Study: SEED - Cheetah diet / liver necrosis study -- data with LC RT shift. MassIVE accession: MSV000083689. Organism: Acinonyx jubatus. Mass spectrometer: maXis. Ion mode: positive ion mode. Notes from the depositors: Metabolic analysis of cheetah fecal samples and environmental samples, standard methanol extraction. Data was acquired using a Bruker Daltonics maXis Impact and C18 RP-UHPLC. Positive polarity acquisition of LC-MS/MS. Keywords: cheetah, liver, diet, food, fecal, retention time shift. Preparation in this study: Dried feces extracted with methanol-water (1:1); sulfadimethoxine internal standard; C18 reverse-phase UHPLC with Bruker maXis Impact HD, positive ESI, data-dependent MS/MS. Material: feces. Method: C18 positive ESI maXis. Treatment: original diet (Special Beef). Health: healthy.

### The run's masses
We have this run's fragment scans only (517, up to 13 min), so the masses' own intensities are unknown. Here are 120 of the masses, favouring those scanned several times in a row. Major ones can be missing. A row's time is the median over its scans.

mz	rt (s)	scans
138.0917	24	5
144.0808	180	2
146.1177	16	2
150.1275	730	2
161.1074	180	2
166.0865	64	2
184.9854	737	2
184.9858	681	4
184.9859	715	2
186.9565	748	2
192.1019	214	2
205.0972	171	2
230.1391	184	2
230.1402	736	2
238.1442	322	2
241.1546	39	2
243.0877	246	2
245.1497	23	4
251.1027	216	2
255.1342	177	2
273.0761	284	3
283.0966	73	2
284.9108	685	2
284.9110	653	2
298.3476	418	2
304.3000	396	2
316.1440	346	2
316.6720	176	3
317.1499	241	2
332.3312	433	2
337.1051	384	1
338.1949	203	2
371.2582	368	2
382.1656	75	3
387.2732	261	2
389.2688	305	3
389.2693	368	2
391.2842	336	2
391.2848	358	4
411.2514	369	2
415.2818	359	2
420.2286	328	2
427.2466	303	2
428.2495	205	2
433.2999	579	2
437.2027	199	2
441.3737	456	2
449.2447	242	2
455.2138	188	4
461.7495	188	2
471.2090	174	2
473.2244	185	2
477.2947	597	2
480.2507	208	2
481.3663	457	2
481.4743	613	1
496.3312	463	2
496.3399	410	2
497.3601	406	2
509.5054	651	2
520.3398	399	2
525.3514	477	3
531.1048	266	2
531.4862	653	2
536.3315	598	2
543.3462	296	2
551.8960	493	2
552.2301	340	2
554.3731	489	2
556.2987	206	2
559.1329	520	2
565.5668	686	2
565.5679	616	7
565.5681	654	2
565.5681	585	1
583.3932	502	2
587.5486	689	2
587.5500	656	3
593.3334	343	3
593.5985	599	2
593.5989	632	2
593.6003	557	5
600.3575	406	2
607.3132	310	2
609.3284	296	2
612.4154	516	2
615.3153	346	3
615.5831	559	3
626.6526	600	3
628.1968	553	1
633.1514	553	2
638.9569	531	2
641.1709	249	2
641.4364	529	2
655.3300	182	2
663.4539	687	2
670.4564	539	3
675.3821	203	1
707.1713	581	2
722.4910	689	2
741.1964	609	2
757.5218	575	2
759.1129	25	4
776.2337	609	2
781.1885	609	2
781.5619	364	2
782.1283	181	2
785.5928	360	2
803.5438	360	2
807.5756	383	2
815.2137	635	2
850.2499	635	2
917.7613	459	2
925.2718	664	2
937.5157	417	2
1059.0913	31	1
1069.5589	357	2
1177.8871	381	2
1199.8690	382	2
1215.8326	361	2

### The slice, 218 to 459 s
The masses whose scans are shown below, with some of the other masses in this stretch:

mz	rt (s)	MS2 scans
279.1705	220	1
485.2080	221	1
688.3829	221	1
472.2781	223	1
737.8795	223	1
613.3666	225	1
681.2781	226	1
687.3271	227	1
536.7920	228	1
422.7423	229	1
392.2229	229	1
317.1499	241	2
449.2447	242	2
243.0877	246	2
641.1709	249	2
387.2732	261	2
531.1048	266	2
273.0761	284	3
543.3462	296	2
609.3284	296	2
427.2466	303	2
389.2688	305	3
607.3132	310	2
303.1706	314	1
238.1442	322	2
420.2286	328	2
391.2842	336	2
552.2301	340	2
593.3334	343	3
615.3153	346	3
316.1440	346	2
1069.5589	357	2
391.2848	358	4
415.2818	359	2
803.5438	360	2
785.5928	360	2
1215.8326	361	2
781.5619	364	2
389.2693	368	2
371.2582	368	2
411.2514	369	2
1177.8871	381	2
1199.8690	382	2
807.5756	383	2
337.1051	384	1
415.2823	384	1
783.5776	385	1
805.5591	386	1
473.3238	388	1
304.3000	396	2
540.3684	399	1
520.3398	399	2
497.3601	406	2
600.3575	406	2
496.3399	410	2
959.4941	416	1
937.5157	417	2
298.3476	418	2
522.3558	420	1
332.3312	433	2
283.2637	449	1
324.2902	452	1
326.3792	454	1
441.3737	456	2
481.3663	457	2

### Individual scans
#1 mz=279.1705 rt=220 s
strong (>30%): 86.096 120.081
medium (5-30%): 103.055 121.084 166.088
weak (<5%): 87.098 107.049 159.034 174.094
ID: Tentatively H-Phe-Leu-OH, CC(C)CC(NC(=O)C(N)Cc1ccccc1)C(=O)O or a related isomer (C15H22N2O3, [M+H]+).
Peak assignments:
86.096 C5H12N+
103.055 C8H7+
120.081 C8H10N+

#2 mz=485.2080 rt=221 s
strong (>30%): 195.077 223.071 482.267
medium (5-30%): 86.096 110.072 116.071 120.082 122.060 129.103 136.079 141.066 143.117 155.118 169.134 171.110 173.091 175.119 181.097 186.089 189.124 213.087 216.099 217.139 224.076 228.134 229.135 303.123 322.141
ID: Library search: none. Formula: undetermined. Small ions: 155.118 C8H15N2O+, 141.066 C6H9N2O2+, 122.060 C7H8NO+, 116.071 C5H10NO2+, 86.096 C5H12N+. Commonly read as 86.096 (leucine or isoleucine immonium), though other structures fit.

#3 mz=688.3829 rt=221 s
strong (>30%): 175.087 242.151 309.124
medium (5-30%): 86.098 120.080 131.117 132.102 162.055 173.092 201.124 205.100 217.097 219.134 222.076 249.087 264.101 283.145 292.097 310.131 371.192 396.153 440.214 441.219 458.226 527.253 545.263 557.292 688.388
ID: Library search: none. Formula: undetermined. Small ions: 173.092 C7H13N2O3+, 132.102 C6H14NO2+, 120.080 C8H10N+. Commonly read as 120.080 (phenylalanine immonium), though other structures fit.

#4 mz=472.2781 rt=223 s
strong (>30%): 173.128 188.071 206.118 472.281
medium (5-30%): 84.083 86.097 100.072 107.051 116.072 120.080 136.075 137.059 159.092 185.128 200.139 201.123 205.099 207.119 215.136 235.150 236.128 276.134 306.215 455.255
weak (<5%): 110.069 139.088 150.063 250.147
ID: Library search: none. Formula candidates: C24H39N3NaO5+, score 0.12. Small ions: 173.128 C8H17N2O2+, 159.092 C10H11N2+, 86.097 C5H12N+.

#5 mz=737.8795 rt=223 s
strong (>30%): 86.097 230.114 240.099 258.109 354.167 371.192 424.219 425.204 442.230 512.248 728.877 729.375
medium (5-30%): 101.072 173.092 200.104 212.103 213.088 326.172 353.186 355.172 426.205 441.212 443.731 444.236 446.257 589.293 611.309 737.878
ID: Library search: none. Formula: undetermined. Small ions: 173.092 C7H13N2O3+, 101.072 C4H9N2O+.

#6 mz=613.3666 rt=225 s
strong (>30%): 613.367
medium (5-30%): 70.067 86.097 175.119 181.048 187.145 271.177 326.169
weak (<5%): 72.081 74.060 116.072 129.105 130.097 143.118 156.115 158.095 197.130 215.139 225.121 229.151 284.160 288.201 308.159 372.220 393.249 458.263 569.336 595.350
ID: Ion C27H49N8O8+, likely [M+H]+ of C27H48N8O8; structure open.
Peak assignments:
72.081 C4H10N+
74.060 C3H8NO+
86.097 C5H12N+
130.097 C5H12N3O+
143.118 C7H15N2O+
175.119 C6H15N4O2+
181.048 C7H7N3O3+•
187.145 C9H19N2O2+
215.139 C10H19N2O3+
271.177 C12H23N4O3+
284.160 C13H22N3O4+
308.159 C13H20N6O3+•
372.220 C11H30N7O7+
458.263 C22H38N2O8+•
613.367 precursor

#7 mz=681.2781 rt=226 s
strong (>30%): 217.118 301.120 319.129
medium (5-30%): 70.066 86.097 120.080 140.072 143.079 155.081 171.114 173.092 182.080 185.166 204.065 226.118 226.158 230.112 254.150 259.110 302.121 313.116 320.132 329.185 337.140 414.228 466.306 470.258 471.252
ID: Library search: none. Formula: undetermined. Small ions: 173.092 C7H13N2O3+, 155.081 C7H11N2O2+, 86.097 C5H12N+.

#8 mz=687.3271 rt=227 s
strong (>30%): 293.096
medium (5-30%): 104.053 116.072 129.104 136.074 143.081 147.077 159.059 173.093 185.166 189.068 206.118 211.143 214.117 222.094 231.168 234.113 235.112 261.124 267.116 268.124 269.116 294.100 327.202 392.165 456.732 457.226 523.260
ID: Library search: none. Formula: undetermined. Small ions: 173.093 C7H13N2O3+, 147.077 C5H11N2O3+, 143.081 C6H11N2O2+.

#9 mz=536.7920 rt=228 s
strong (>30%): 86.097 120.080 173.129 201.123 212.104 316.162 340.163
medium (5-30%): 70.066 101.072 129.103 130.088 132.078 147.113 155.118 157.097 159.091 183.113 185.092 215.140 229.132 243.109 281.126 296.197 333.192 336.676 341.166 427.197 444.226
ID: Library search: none. Formula: undetermined. Small ions: 173.129 C8H17N2O2+, 157.097 C7H13N2O2+, 155.118 C8H15N2O+, 147.113 C6H15N2O2+, 120.080 C8H10N+, 86.097 C5H12N+, 70.066 C4H8N+. Commonly read as 120.080 (phenylalanine immonium), 86.097 (leucine or isoleucine immonium), 70.066 (proline immonium), though other structures fit.

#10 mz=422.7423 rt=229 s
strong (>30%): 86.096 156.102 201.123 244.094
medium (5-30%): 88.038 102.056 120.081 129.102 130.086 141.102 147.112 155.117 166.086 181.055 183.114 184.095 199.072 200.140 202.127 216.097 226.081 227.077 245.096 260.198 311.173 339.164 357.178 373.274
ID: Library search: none. Formula: undetermined. Small ions: 156.102 C8H14NO2+, 147.112 C6H15N2O2+, 141.102 C7H13N2O+, 130.086 C6H12NO2+, 129.102 C6H13N2O+, 120.081 C8H10N+, 86.096 C5H12N+. Commonly read as 86.096 (leucine or isoleucine immonium), though other structures fit.

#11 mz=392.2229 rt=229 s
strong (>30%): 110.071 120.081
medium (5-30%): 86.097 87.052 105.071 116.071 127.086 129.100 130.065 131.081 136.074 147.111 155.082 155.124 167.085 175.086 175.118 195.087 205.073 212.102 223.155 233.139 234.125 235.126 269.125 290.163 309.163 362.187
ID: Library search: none. Formula: undetermined. Small ions: 130.065 C9H8N+, 120.081 C8H10N+, 116.071 C5H10NO2+, 110.071 C5H8N3+, 86.097 C5H12N+. Commonly read as 130.065 (indole methylene), 120.081 (phenylalanine immonium), 110.071 (histidine immonium), though other structures fit.

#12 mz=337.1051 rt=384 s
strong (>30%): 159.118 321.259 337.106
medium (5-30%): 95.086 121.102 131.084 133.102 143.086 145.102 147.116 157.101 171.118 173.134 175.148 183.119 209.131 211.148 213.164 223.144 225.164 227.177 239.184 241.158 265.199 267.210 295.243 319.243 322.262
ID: Ion formula C18H18NaO5+; adduct and structure open. Another ion of the same compound would help confirm this.

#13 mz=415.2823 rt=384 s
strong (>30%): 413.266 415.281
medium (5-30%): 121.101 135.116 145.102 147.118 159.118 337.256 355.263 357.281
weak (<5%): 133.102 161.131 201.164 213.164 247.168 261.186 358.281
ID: Ion formula C24H40NaO4+; adduct and structure open. Possibly formed in the source.

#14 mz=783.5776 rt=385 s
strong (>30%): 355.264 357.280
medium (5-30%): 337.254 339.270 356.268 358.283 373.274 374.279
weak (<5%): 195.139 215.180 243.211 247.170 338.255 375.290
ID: Tentatively CC(CCC(=O)O)C1CCC2C3C(O)CC4CC(OC(=O)CCC(C)C5CCC6C7C(O)CC8CC(O)CCC8(C)C7CC(O)C56C)CCC4(C)C3CCC12C or a related isomer (C48H78O8, [M+H]+).
Chance of each structure for C48H78O8 [M+H]+:
CC(CCC(=O)O)C1CCC2C3C(O)CC4CC(OC(=O)CCC(C)C5CCC6C7C(O)CC8CC(O)CCC8(C)C7CC(O)C56C)CCC4(C)C3CCC12C (38%)
CC(CCC(=O)OC1CCC2(C)C(C1)CC(O)C1C2CC(O)C2(C)C(C(C)CCC(=O)O)CCC12)C1CCC2C3CCC4CC(O)CCC4(C)C3CC(O)C12C (10%)
CC(CCC(=O)OC1CCC2(C)C(C1)CC(O)C1C2CC(O)C2(C)C(C(C)CCC(=O)O)CCC12)C1CCC2C3C(O)CC4CC(O)CCC4(C)C3CCC12C (7%)
other (45%)
Peak assignments:
215.180 C16H23+
337.254 C24H33O+
355.264 C24H35O2+
357.280 C24H37O2+
373.274 C24H37O3+

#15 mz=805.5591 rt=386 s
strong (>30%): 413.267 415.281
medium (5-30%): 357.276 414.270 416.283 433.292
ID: Elutes with scan 14, and together they fit one molecule, C48H78O8, as [M+H]+ there and [M+Na]+ here. Tentatively CC(CCC(=O)O)C1CCC2C3C(O)CC4CC(OC(=O)CCC(C)C5CCC6C7C(O)CC8CC(O)CCC8(C)C7CC(O)C56C)CCC4(C)C3CCC12C or a related isomer (C48H78O8, [M+Na]+). Another ion of the same compound would help confirm this.
Peak assignments:
357.276 C22H38NaO2+
415.281 C24H40NaO4+
433.292 C24H42NaO5+

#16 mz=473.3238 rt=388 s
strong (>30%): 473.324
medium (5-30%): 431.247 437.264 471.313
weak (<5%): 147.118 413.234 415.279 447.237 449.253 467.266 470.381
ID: Ion formula probably C27H46NaO5+. This scan alone may not settle the call.

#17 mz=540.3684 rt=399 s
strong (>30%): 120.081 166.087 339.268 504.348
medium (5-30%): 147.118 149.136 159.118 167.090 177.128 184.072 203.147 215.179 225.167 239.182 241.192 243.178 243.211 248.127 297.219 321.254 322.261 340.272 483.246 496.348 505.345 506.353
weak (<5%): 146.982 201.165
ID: [M+H]+ of C33H49NO5; probably Phe-DCA, CC(CCC(=O)NC(Cc1ccccc1)C(=O)O)C1CCC2C3CCC4CC(O)CCC4(C)C3CC(O)C12C or a near isomer. This scan alone may not settle the call.
Chance of each structure for C33H49NO5 [M+H]+:
Phe-DCA, CC(CCC(=O)NC(Cc1ccccc1)C(=O)O)C1CCC2C3CCC4CC(O)CCC4(C)C3CC(O)C12C (33%)
Phenylalanine conjugated chenodeoxycholic acid, CC(CCC(=O)NC(Cc1ccccc1)C(=O)O)C1CCC2C3C(O)CC4CC(O)CCC4(C)C3CCC12C (8%)
other (59%)
Peak assignments:
120.081 C8H10N+
159.118 C12H15+
166.087 C9H12NO2+
177.128 C12H17O+
201.165 C15H21+
215.179 C16H23+
243.211 C18H27+
339.268 C24H35O+
504.348 C33H46NO3+ (2 H2O lost)

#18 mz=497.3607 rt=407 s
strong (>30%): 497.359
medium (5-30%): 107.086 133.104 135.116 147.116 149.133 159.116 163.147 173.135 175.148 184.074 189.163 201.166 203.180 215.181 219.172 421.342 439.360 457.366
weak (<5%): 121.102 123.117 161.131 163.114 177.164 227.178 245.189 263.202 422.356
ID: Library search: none. Formula: undetermined. Small ions: 149.133 C11H17+, 123.117 C9H15+, 121.102 C9H13+, 107.086 C8H11+.

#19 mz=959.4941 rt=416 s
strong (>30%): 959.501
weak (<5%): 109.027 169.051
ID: Ion formula probably C49H76NaO17+. Another ion of the same compound would help confirm this.

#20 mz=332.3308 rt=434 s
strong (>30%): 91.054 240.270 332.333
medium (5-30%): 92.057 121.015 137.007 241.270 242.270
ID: Ion formula probably C23H42N+. This scan alone may not settle the call.

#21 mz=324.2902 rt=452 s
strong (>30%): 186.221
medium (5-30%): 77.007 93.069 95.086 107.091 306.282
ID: Probably NAE 18:2, C20H37NO2, as [M+H]+. This scan alone may not settle the call.
Peak assignments:
93.069 C7H9+
95.086 C7H11+
186.221 C12H28N+

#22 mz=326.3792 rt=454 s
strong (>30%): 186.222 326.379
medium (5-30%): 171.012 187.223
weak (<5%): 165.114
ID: Tentatively Didecyl-dimethylammonium, CCCCCCCCCC[N+](C)(C)CCCCCCCCCC or a related isomer (C22H48N, [M]+).
Peak assignments:
186.222 C12H28N+
326.379 precursor

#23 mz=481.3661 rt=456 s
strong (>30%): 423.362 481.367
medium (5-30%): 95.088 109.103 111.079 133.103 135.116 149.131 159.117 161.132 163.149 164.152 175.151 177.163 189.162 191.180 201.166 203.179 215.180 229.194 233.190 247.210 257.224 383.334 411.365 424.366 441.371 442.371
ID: Ion C30H50NaO3+, likely [M+Na]+ of C30H50O3; structure open.
Peak assignments:
111.079 C5H12NaO+
135.116 C10H15+
159.117 C12H15+
161.132 C12H17+
163.149 C12H19+
177.163 C13H21+
191.180 C14H23+
203.179 C15H23+
215.180 C16H23+
233.190 C16H25O+
423.362 C30H47O+
481.367 precursor

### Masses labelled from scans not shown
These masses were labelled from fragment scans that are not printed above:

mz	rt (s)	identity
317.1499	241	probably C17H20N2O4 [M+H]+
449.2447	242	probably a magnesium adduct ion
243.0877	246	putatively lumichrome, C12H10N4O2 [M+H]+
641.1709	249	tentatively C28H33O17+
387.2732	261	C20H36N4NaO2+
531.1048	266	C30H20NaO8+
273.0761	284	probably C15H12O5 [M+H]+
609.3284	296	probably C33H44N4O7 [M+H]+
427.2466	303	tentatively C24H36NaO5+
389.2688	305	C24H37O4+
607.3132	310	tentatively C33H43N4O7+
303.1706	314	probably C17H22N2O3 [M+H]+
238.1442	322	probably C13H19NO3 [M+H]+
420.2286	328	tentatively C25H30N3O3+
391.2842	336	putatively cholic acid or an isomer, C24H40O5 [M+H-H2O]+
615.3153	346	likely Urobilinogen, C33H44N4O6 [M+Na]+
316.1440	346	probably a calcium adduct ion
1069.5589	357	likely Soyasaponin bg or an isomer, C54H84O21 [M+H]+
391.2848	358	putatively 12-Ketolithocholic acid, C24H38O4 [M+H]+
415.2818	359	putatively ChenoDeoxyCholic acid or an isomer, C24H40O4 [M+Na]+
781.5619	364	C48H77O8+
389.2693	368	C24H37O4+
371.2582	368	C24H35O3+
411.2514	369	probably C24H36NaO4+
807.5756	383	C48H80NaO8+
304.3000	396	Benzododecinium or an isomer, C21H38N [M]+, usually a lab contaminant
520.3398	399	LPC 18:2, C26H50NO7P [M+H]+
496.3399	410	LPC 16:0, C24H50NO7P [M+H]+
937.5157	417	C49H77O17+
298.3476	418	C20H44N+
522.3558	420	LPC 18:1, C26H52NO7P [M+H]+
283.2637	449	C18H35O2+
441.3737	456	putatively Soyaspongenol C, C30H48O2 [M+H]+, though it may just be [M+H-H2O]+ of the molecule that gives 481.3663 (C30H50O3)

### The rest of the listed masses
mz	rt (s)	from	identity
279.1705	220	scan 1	tentatively H-Phe-Leu-OH or an isomer, C15H22N2O3 [M+H]+
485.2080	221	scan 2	unknown
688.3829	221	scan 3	unknown
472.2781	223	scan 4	unknown
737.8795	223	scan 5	unknown
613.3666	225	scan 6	probably C27H48N8O8 [M+H]+
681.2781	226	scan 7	unknown
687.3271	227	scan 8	unknown
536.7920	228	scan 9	unknown
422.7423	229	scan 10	unknown
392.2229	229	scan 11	unknown
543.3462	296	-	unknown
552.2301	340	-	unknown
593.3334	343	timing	probably [M+H]+ of the molecule that gives 615.3153 (likely Urobilinogen)
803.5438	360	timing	probably [2M+Na]+ of the molecule that gives 391.2848 (putatively 12-Ketolithocholic acid)
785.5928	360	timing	probably [2M+H]+ of the molecule that gives 415.2818 (putatively ChenoDeoxyCholic acid or an isomer)
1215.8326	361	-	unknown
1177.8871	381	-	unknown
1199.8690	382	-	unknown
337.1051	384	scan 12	probably C18H18NaO5+
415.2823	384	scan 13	probably C24H40NaO4+
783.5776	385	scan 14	tentatively CC(CCC(=O)O)C1CCC2C3C(O)CC4CC(OC(=O)CCC(C)C5CCC6C7C(O)CC8CC(O)CCC8(C)C7CC(O)C56C)CCC4(C)C3CCC12C or an isomer, C48H78O8 [M+H]+
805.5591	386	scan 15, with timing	probably [M+Na]+ of the molecule that gives 783.5776 (C48H78O8)
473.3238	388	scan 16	tentatively C27H46NaO5+
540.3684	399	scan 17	likely Phe-DCA or an isomer, C33H49NO5 [M+H]+
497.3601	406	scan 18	unknown
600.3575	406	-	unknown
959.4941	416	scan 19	tentatively C49H76NaO17+
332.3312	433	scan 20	tentatively C23H42N+
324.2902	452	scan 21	likely NAE 18:2, C20H37NO2 [M+H]+
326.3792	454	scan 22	tentatively Didecyl-dimethylammonium or an isomer, C22H48N [M]+, usually a lab contaminant
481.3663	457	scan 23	probably C30H50O3 [M+Na]+

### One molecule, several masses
- At 346 s, 2 masses probably come from one molecule, likely Urobilinogen (C33H44N4O6): 615.3153 [M+Na]+ and 593.3334 [M+H]+.
- At 358 s, 2 masses probably come from one molecule, putatively 12-Ketolithocholic acid (C24H38O4): 391.2848 [M+H]+ and 803.5438 [2M+Na]+.
- At 359 s, 2 masses probably come from one molecule, putatively ChenoDeoxyCholic acid or an isomer (C24H40O4): 415.2818 [M+Na]+ and 785.5928 [2M+H]+.
- At 385 s, 2 masses probably come from one molecule, tentatively CC(CCC(=O)O)C1CCC2C3C(O)CC4CC(OC(=O)CCC(C)C5CCC6C7C(O)CC8CC(O)CCC8(C)C7CC(O)C56C)CCC4(C)C3CCC12C or an isomer (C48H78O8): 783.5776 [M+H]+ and 805.5591 [M+Na]+.